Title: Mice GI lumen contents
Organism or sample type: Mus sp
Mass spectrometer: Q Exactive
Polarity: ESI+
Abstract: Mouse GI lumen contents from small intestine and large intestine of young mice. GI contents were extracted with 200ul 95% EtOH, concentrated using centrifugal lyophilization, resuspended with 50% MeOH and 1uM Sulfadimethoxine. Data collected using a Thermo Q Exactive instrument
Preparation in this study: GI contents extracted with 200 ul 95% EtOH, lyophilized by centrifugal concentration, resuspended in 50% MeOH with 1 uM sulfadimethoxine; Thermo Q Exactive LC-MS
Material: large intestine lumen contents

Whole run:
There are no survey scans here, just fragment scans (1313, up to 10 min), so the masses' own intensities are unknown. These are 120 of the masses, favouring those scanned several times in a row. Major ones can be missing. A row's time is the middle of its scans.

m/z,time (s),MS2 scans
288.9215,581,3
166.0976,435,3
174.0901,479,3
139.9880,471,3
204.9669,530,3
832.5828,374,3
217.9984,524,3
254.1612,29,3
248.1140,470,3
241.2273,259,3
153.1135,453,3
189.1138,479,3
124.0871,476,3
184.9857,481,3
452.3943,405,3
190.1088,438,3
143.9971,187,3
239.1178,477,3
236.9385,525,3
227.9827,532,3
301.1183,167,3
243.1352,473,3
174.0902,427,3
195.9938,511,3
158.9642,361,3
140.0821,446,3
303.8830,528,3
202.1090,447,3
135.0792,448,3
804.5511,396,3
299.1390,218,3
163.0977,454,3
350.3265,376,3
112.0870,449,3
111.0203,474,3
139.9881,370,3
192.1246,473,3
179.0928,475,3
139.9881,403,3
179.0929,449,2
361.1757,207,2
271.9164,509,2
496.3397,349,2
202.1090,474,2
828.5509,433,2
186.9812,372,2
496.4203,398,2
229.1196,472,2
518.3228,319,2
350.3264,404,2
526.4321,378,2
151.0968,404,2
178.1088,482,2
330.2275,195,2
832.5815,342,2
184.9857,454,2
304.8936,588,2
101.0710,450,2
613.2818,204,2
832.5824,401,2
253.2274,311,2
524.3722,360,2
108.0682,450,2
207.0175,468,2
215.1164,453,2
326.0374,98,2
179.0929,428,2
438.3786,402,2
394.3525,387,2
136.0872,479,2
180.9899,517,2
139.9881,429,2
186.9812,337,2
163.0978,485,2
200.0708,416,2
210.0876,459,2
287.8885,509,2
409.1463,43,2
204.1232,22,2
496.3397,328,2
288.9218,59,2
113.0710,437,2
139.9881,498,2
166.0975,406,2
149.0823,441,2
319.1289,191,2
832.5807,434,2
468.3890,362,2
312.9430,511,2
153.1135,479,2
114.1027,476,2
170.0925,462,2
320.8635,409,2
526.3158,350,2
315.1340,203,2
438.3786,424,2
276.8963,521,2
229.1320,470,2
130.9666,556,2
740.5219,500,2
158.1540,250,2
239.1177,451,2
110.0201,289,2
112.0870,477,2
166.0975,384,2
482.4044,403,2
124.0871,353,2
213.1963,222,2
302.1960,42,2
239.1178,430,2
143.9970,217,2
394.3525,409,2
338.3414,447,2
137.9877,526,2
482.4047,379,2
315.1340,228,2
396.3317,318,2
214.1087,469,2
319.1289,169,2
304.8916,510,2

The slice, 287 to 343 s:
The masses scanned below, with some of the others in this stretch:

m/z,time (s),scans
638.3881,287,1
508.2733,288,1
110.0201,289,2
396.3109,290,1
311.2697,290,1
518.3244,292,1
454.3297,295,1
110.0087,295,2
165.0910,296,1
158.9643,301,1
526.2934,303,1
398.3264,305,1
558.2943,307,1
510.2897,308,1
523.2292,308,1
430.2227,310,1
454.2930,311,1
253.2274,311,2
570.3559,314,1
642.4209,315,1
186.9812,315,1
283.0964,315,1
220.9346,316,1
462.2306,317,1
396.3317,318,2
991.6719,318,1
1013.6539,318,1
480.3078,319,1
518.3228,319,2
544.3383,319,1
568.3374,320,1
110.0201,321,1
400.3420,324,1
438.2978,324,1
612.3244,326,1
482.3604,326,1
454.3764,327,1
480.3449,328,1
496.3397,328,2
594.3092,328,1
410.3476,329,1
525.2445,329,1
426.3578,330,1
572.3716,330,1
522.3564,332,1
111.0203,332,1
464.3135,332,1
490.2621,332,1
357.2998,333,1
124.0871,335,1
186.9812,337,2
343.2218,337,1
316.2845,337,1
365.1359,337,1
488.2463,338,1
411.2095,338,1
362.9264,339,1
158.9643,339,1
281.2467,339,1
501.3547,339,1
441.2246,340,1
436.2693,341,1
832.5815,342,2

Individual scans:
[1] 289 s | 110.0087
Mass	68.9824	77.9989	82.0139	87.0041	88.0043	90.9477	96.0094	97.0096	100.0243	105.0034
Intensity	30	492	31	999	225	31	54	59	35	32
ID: Probably not a sample metabolite as such: magnesium adduct ion, MgC3H4NO2+. Confidence 0.94.

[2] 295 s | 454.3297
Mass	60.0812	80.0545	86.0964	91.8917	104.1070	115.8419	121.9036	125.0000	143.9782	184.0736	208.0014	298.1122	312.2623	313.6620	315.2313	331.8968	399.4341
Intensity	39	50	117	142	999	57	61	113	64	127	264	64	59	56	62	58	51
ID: Likely the lipid LPC O-14:0 (C22H48NO6P, [M+H]+). Confidence 0.71.
Fragment ions:
- 86.0964 C5H12N+
- 104.1070 C5H14NO+
- 125.0000 C2H6O4P+
- 184.0736 C5H15NO4P+

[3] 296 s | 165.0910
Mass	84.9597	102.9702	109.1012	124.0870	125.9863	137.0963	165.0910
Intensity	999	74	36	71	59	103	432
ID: Tentative composition C10H13O2+. This spectrum alone may not be enough to confirm it. Some main peaks are unassigned, so the spectrum may be mixed.

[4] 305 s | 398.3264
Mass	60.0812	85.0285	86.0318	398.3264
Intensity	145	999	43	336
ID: The ion is C23H44NO4+. Confidence 1.00. Class: Fatty Acyls.
Fragment ions:
- 60.0812 C3H10N+
- 85.0285 C4H5O2+
- 398.3264 C23H44NO4+ (precursor)

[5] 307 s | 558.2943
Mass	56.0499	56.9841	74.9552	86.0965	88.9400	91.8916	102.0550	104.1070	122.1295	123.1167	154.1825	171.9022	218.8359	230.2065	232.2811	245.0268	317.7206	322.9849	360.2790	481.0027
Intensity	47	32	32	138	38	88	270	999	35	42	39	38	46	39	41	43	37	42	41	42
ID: Candidate ion formulas, none certain: C24H48NO11S+, score 0.58. If C24H48NO11S+: assigned product ions: 245.0268 C13H9O3S+, 123.1167 C9H15+.

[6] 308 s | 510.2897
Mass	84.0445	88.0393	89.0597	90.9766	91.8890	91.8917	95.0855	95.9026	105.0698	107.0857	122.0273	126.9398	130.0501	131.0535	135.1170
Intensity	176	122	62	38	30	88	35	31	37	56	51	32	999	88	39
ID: Low-mass fragments fit 130.0501 C5H8NO3+, 107.0857 C8H11+, 89.0597 C4H9O2+, 88.0393 C3H6NO2+, 84.0445 C4H6NO+.

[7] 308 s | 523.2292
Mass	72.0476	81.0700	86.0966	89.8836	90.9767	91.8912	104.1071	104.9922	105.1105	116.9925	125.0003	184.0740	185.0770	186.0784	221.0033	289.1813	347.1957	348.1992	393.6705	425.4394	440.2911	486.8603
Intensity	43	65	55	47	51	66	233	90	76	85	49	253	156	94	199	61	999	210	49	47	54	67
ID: Low-mass fragments fit 104.1071 C5H14NO+, 86.0966 C5H12N+, 81.0700 C6H9+.

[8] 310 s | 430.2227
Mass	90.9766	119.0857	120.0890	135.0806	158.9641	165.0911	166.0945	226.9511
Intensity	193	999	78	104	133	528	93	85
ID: Low-mass fragments fit 135.0806 C9H11O+, 119.0857 C9H11+.

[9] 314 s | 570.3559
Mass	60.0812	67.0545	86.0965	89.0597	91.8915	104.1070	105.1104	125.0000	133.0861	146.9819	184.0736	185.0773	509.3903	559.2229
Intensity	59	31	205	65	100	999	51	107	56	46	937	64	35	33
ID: C30H53NO7P+; most likely C30H52NO7P as [M+H]+. No structure assigned. Confidence 0.97.
Fragment ions:
- 60.0812 C3H10N+
- 86.0965 C5H12N+
- 104.1070 C5H14NO+
- 125.0000 C2H6O4P+
- 184.0736 C5H15NO4P+

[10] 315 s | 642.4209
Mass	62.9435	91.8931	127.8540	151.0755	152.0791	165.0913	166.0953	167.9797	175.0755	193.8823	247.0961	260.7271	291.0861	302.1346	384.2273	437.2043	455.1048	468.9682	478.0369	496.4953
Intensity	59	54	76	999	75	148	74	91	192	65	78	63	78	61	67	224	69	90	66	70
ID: C34H60NO10+; most likely C34H56O10 as [M+NH4]+. No structure assigned. A better scan would help confirm this. Confidence 0.89.
Fragment ions:
- 151.0755 C9H11O2+
- 165.0913 C10H13O2+
- 175.0755 C11H11O2+
- 247.0961 C14H15O4+
- 291.0861 C15H15O6+

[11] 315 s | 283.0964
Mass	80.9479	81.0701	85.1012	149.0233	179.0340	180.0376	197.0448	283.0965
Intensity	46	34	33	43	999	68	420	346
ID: C17H15O4+; most likely C17H14O4 as [M+H]+. No structure assigned. Confidence 0.88.
Fragment ions:
- 149.0233 C8H5O3+
- 179.0340 C9H7O4+
- 283.0965 C17H15O4+ (precursor)

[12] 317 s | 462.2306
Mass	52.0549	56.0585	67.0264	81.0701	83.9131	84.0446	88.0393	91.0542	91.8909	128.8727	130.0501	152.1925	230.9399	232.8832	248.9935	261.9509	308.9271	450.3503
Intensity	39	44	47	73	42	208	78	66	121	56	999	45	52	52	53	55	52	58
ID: Tentative composition C25H36NO5S+. Confidence 0.59.
Fragment ions:
- 81.0701 C6H9+
- 84.0446 C4H6NO+
- 88.0393 C3H6NO2+
- 91.0542 C7H7+
- 130.0501 C5H8NO3+

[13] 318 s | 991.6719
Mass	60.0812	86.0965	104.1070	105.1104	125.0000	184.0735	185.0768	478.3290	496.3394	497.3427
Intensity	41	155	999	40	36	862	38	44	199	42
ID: The ion is C48H101N2O14P2+. Confidence 0.98. Class: Glycerophospholipids.
Fragment ions:
- 60.0812 C3H10N+
- 86.0965 C5H12N+
- 104.1070 C5H14NO+
- 184.0735 C5H15NO4P+
- 478.3290 C24H49NO6P+
- 496.3394 C24H51NO7P+

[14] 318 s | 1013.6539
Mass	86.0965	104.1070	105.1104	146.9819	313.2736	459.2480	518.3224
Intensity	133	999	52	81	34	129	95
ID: The ion is C48H100N2NaO14P2+. Confidence 0.99. Class: Glycerophospholipids.
Fragment ions:
- 86.0965 C5H12N+
- 104.1070 C5H14NO+
- 146.9819 C2H5NaO4P+

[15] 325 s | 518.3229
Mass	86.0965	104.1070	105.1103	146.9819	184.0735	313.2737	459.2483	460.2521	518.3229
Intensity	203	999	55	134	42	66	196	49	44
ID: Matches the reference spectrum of LPC 16:0: C24H50NO7P, ion [M+Na]+. (lysophosphatidylcholine).
Fragment ions:
- 86.0965 C5H12N+
- 104.1070 C5H14NO+
- 146.9819 C2H5NaO4P+
- 313.2737 C19H37O3+
- 459.2483 C21H41NaO7P+ loss of C3H9N
- 518.3229 C24H50NNaO7P+ (precursor)

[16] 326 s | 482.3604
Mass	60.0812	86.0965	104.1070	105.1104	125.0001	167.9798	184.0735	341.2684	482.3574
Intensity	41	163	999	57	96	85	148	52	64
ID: C24H52NO6P, seen as [M+H]+: LPC O-16:0. Compound class: ether lysophosphatidylcholine.
Fragment ions:
- 60.0812 C3H10N+
- 86.0965 C5H12N+
- 104.1070 C5H14NO+
- 125.0001 C2H6O4P+
- 184.0735 C5H15NO4P+
- 482.3574 C24H53NO6P+ (precursor)

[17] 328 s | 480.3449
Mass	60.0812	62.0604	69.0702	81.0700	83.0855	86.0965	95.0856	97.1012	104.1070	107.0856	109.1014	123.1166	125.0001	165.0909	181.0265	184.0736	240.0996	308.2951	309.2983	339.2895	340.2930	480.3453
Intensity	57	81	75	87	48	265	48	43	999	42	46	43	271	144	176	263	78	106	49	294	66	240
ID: C24H51NO6P+; most likely C24H50NO6P as [M+H]+. No structure assigned. Confidence 0.93. Class: Glycerophospholipids.
Fragment ions:
- 60.0812 C3H10N+
- 62.0604 C2H8NO+
- 69.0702 C5H9+
- 81.0700 C6H9+
- 83.0855 C6H11+
- 86.0965 C5H12N+
- 95.0856 C7H11+
- 97.1012 C7H13+
- 104.1070 C5H14NO+
- 107.0856 C8H11+
- 109.1014 C8H13+
- 123.1166 C9H15+
- 125.0001 C2H6O4P+
- 165.0909 C10H13O2+
- 181.0265 C5H10O5P+
- 184.0736 C5H15NO4P+
- 240.0996 C8H19NO5P+
- 308.2951 C20H38NO+
- 339.2895 C21H39O3+
- 480.3453 C24H51NO6P+ (precursor)

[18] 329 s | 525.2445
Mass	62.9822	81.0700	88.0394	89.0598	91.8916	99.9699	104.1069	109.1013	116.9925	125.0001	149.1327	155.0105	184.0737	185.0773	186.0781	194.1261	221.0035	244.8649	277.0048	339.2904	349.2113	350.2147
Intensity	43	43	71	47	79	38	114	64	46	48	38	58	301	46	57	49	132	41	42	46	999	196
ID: Precursor loses C6H8O6 to 349.2113. Low-mass fragments fit 109.1013 C8H13+, 104.1069 C5H14NO+, 88.0394 C3H6NO2+.

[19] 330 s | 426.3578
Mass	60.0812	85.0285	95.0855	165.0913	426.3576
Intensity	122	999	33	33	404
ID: CAR 18:1, C25H47NO4, [M+H]+; acylcarnitine by its class-specific fragments.
Fragment ions:
- 60.0812 C3H10N+
- 85.0285 C4H5O2+
- 426.3576 C25H48NO4+ (precursor)

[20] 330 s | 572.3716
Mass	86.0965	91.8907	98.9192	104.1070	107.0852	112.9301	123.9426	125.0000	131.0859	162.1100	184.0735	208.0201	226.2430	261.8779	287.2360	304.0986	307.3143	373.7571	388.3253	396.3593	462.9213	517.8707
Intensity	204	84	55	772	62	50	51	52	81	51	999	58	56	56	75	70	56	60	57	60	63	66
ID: Fragments are those of a lysophosphatidylcholine. Mass fits LPC 22:4, C30H54NO7P, as [M+H]+.
Fragment ions:
- 86.0965 C5H12N+
- 104.1070 C5H14NO+
- 107.0852 C8H11+
- 125.0000 C2H6O4P+
- 131.0859 C10H11+
- 184.0735 C5H15NO4P+
- 287.2360 C20H31O+

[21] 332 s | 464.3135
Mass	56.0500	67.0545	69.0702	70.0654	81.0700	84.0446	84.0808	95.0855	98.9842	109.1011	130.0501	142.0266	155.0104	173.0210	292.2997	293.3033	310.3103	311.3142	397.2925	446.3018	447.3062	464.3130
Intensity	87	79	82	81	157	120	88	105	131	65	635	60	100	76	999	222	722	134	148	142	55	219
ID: Elutes with scan 19, and the two masses fit one molecule, C25H47NO4, as [M+H]+ there and [M+K]+ here. Without that clue: Level 3: C23H46NO6P | [M+H]+ | LPE O-18:2 or isomer.
Fragment ions:
- 70.0654 C4H8N+
- 81.0700 C6H9+
- 84.0808 C5H10N+
- 95.0855 C7H11+
- 98.9842 H4O4P+
- 109.1011 C8H13+
- 142.0266 C2H9NO4P+
- 155.0104 C3H8O5P+
- 173.0210 C3H10O6P+
- 292.2997 C20H38N+
- 310.3103 C20H40NO+
- 446.3018 C23H45NO5P+ loss of H2O
- 464.3130 C23H47NO6P+ (precursor)

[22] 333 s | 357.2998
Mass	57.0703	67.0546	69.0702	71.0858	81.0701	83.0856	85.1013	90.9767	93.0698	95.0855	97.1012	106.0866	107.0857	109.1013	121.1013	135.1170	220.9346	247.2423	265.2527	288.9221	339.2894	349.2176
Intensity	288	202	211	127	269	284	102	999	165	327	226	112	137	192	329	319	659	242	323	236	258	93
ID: The ion is C21H41O4+. Confidence 1.00. Class: Glycerolipids.
Fragment ions:
- 57.0703 C4H9+
- 67.0546 C5H7+
- 69.0702 C5H9+
- 71.0858 C5H11+
- 81.0701 C6H9+
- 83.0856 C6H11+
- 85.1013 C6H13+
- 93.0698 C7H9+
- 95.0855 C7H11+
- 97.1012 C7H13+
- 107.0857 C8H11+
- 109.1013 C8H13+
- 121.1013 C9H13+
- 135.1170 C10H15+
- 247.2423 C18H31+
- 265.2527 C18H33O+ loss of C3H8O3
- 339.2894 C21H39O3+ loss of H2O

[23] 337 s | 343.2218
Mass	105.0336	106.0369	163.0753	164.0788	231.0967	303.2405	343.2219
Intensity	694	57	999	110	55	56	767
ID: Candidate ion formulas, none certain: C17H31N2O5+, score 0.30.

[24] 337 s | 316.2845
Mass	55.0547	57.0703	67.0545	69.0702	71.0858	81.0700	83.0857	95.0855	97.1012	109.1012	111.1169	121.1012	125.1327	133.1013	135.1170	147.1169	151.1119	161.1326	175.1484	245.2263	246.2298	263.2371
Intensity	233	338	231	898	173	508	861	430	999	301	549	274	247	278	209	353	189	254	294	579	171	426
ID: The ion is C18H38NO3+. Confidence 1.00.
Fragment ions:
- 55.0547 C4H7+
- 57.0703 C4H9+
- 67.0545 C5H7+
- 69.0702 C5H9+
- 71.0858 C5H11+
- 81.0700 C6H9+
- 83.0857 C6H11+
- 95.0855 C7H11+
- 97.1012 C7H13+
- 109.1012 C8H13+
- 111.1169 C8H15+
- 121.1012 C9H13+
- 125.1327 C9H17+
- 133.1013 C10H13+
- 135.1170 C10H15+
- 147.1169 C11H15+
- 151.1119 C10H15O+
- 161.1326 C12H17+
- 245.2263 C18H29+
- 263.2371 C18H31O+ loss of 2 H2O + NH3
Candidates for C18H34O3 [M+NH4]+, with the chance of each:
- FA 18:1+1O, CCCCCCCCC1OC1CCCCCCCC(=O)O, p=0.24
- something else, p=0.76

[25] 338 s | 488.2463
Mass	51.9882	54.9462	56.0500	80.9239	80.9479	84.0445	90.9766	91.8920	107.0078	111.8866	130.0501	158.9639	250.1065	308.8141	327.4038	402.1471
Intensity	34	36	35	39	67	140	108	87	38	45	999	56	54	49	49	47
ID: Low-mass fragments fit 130.0501 C5H8NO3+, 84.0445 C4H6NO+.

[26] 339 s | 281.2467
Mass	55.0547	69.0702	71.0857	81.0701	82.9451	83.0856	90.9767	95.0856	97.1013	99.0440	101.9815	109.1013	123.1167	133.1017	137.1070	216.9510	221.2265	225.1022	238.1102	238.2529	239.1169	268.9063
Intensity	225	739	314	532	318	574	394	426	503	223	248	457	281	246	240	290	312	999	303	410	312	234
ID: Tentative composition C18H33O2+. Confidence 0.80.
Fragment ions:
- 55.0547 C4H7+
- 69.0702 C5H9+
- 71.0857 C5H11+
- 81.0701 C6H9+
- 83.0856 C6H11+
- 95.0856 C7H11+
- 97.1013 C7H13+
- 99.0440 C5H7O2+
- 109.1013 C8H13+
- 123.1167 C9H15+
- 133.1017 C10H13+
- 221.2265 C16H29+ loss of C2H4O2

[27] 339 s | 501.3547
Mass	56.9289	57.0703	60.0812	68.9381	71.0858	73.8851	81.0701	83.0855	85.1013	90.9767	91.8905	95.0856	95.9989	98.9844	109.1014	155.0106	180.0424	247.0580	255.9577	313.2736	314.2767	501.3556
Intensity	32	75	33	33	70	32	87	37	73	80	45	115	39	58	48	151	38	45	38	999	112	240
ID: Low-mass fragments fit 95.0856 C7H11+, 85.1013 C6H13+, 81.0701 C6H9+, 71.0858 C5H11+, 57.0703 C4H9+.

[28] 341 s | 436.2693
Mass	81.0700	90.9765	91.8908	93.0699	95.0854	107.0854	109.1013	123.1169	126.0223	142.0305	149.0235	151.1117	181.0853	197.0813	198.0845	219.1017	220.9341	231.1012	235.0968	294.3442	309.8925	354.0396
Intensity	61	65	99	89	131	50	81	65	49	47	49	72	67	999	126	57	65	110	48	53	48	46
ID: C24H38NO6+; most likely C24H34O6 as [M+NH4]+. No structure assigned. Confidence 0.72.
Fragment ions:
- 81.0700 C6H9+
- 93.0699 C7H9+
- 95.0854 C7H11+
- 107.0854 C8H11+
- 109.1013 C8H13+
- 123.1169 C9H15+
- 149.0235 C8H5O3+
- 151.1117 C10H15O+
- 181.0853 C10H13O3+
- 197.0813 C10H13O4+
- 219.1017 C13H15O3+
- 231.1012 C14H15O3+
- 235.0968 C13H15O4+

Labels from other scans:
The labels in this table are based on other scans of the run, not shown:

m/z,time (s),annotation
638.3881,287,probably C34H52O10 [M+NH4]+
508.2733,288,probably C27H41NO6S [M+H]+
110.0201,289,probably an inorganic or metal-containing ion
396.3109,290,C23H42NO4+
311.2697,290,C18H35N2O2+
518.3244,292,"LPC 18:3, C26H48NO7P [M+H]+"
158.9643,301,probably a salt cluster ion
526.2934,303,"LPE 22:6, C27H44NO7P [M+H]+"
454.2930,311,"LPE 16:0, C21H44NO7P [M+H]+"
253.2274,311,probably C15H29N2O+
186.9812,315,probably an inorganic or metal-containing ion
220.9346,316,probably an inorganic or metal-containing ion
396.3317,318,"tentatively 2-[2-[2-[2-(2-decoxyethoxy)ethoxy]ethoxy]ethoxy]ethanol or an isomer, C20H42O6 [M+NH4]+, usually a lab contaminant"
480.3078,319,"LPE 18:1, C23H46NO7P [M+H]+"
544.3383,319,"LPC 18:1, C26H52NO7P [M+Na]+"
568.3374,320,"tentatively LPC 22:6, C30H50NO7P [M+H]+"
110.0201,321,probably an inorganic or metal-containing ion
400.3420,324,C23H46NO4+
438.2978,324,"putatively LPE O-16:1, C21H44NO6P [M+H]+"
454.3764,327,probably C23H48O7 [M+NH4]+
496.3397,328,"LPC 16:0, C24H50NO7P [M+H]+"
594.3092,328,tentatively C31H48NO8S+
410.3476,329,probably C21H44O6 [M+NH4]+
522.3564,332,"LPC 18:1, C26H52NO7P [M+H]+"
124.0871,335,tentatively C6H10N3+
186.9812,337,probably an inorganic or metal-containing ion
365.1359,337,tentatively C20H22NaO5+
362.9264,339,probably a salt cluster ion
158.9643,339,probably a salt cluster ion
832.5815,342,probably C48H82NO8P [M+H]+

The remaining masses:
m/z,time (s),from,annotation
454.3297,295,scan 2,"likely LPC O-14:0, C22H48NO6P [M+H]+"
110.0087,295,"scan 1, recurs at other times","probably a magnesium adduct ion (perhaps background, or a peak's tail)"
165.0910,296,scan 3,tentatively C10H13O2+ (the spectrum may be mixed)
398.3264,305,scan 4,C23H44NO4+
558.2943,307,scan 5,unknown
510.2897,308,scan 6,unknown
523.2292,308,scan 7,unknown
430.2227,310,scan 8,unknown
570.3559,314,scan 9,probably C30H52NO7P [M+H]+
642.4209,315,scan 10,probably C34H56O10 [M+NH4]+
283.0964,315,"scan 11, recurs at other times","probably C17H14O4 [M+H]+ (perhaps background, or a peak's tail)"
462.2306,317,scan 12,tentatively C25H36NO5S+
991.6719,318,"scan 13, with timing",probably [2M+H]+ of the molecule that gives 518.3228 (putatively LPC 16:0)
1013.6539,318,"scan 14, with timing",probably [2M+Na]+ of the molecule that gives 518.3228 (putatively LPC 16:0)
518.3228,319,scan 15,"putatively LPC 16:0, C24H50NO7P [M+Na]+"
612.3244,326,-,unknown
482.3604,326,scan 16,"putatively LPC O-16:0, C24H52NO6P [M+H]+"
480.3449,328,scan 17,probably C24H50NO6P [M+H]+
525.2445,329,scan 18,unknown
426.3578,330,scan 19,"CAR 18:1, C25H47NO4 [M+H]+"
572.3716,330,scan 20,"LPC 22:4, C30H54NO7P [M+H]+"
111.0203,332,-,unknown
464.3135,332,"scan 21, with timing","tentatively LPE O-18:2 or an isomer, C23H46NO6P [M+H]+, though it may just be [M+K]+ of the molecule that gives 426.3578 (CAR 18:1)"
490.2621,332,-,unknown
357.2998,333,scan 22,C21H41O4+
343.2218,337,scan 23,unknown
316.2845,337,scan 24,C18H38NO3+
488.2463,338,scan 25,unknown
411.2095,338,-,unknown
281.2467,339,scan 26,tentatively C18H33O2+
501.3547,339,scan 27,unknown
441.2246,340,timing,probably [M+Na]+ of the molecule that gives 436.2693 (C24H34O6)
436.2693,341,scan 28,probably C24H34O6 [M+NH4]+

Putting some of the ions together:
- At 319 s, 3 masses probably come from one molecule, putatively LPC 16:0 (C24H50NO7P): 518.3228 [M+Na]+, 991.6719 [2M+H]+ and 1013.6539 [2M+Na]+.
- At 341 s, 2 masses probably come from one molecule, C24H34O6: 436.2693 [M+NH4]+ and 441.2246 [M+Na]+.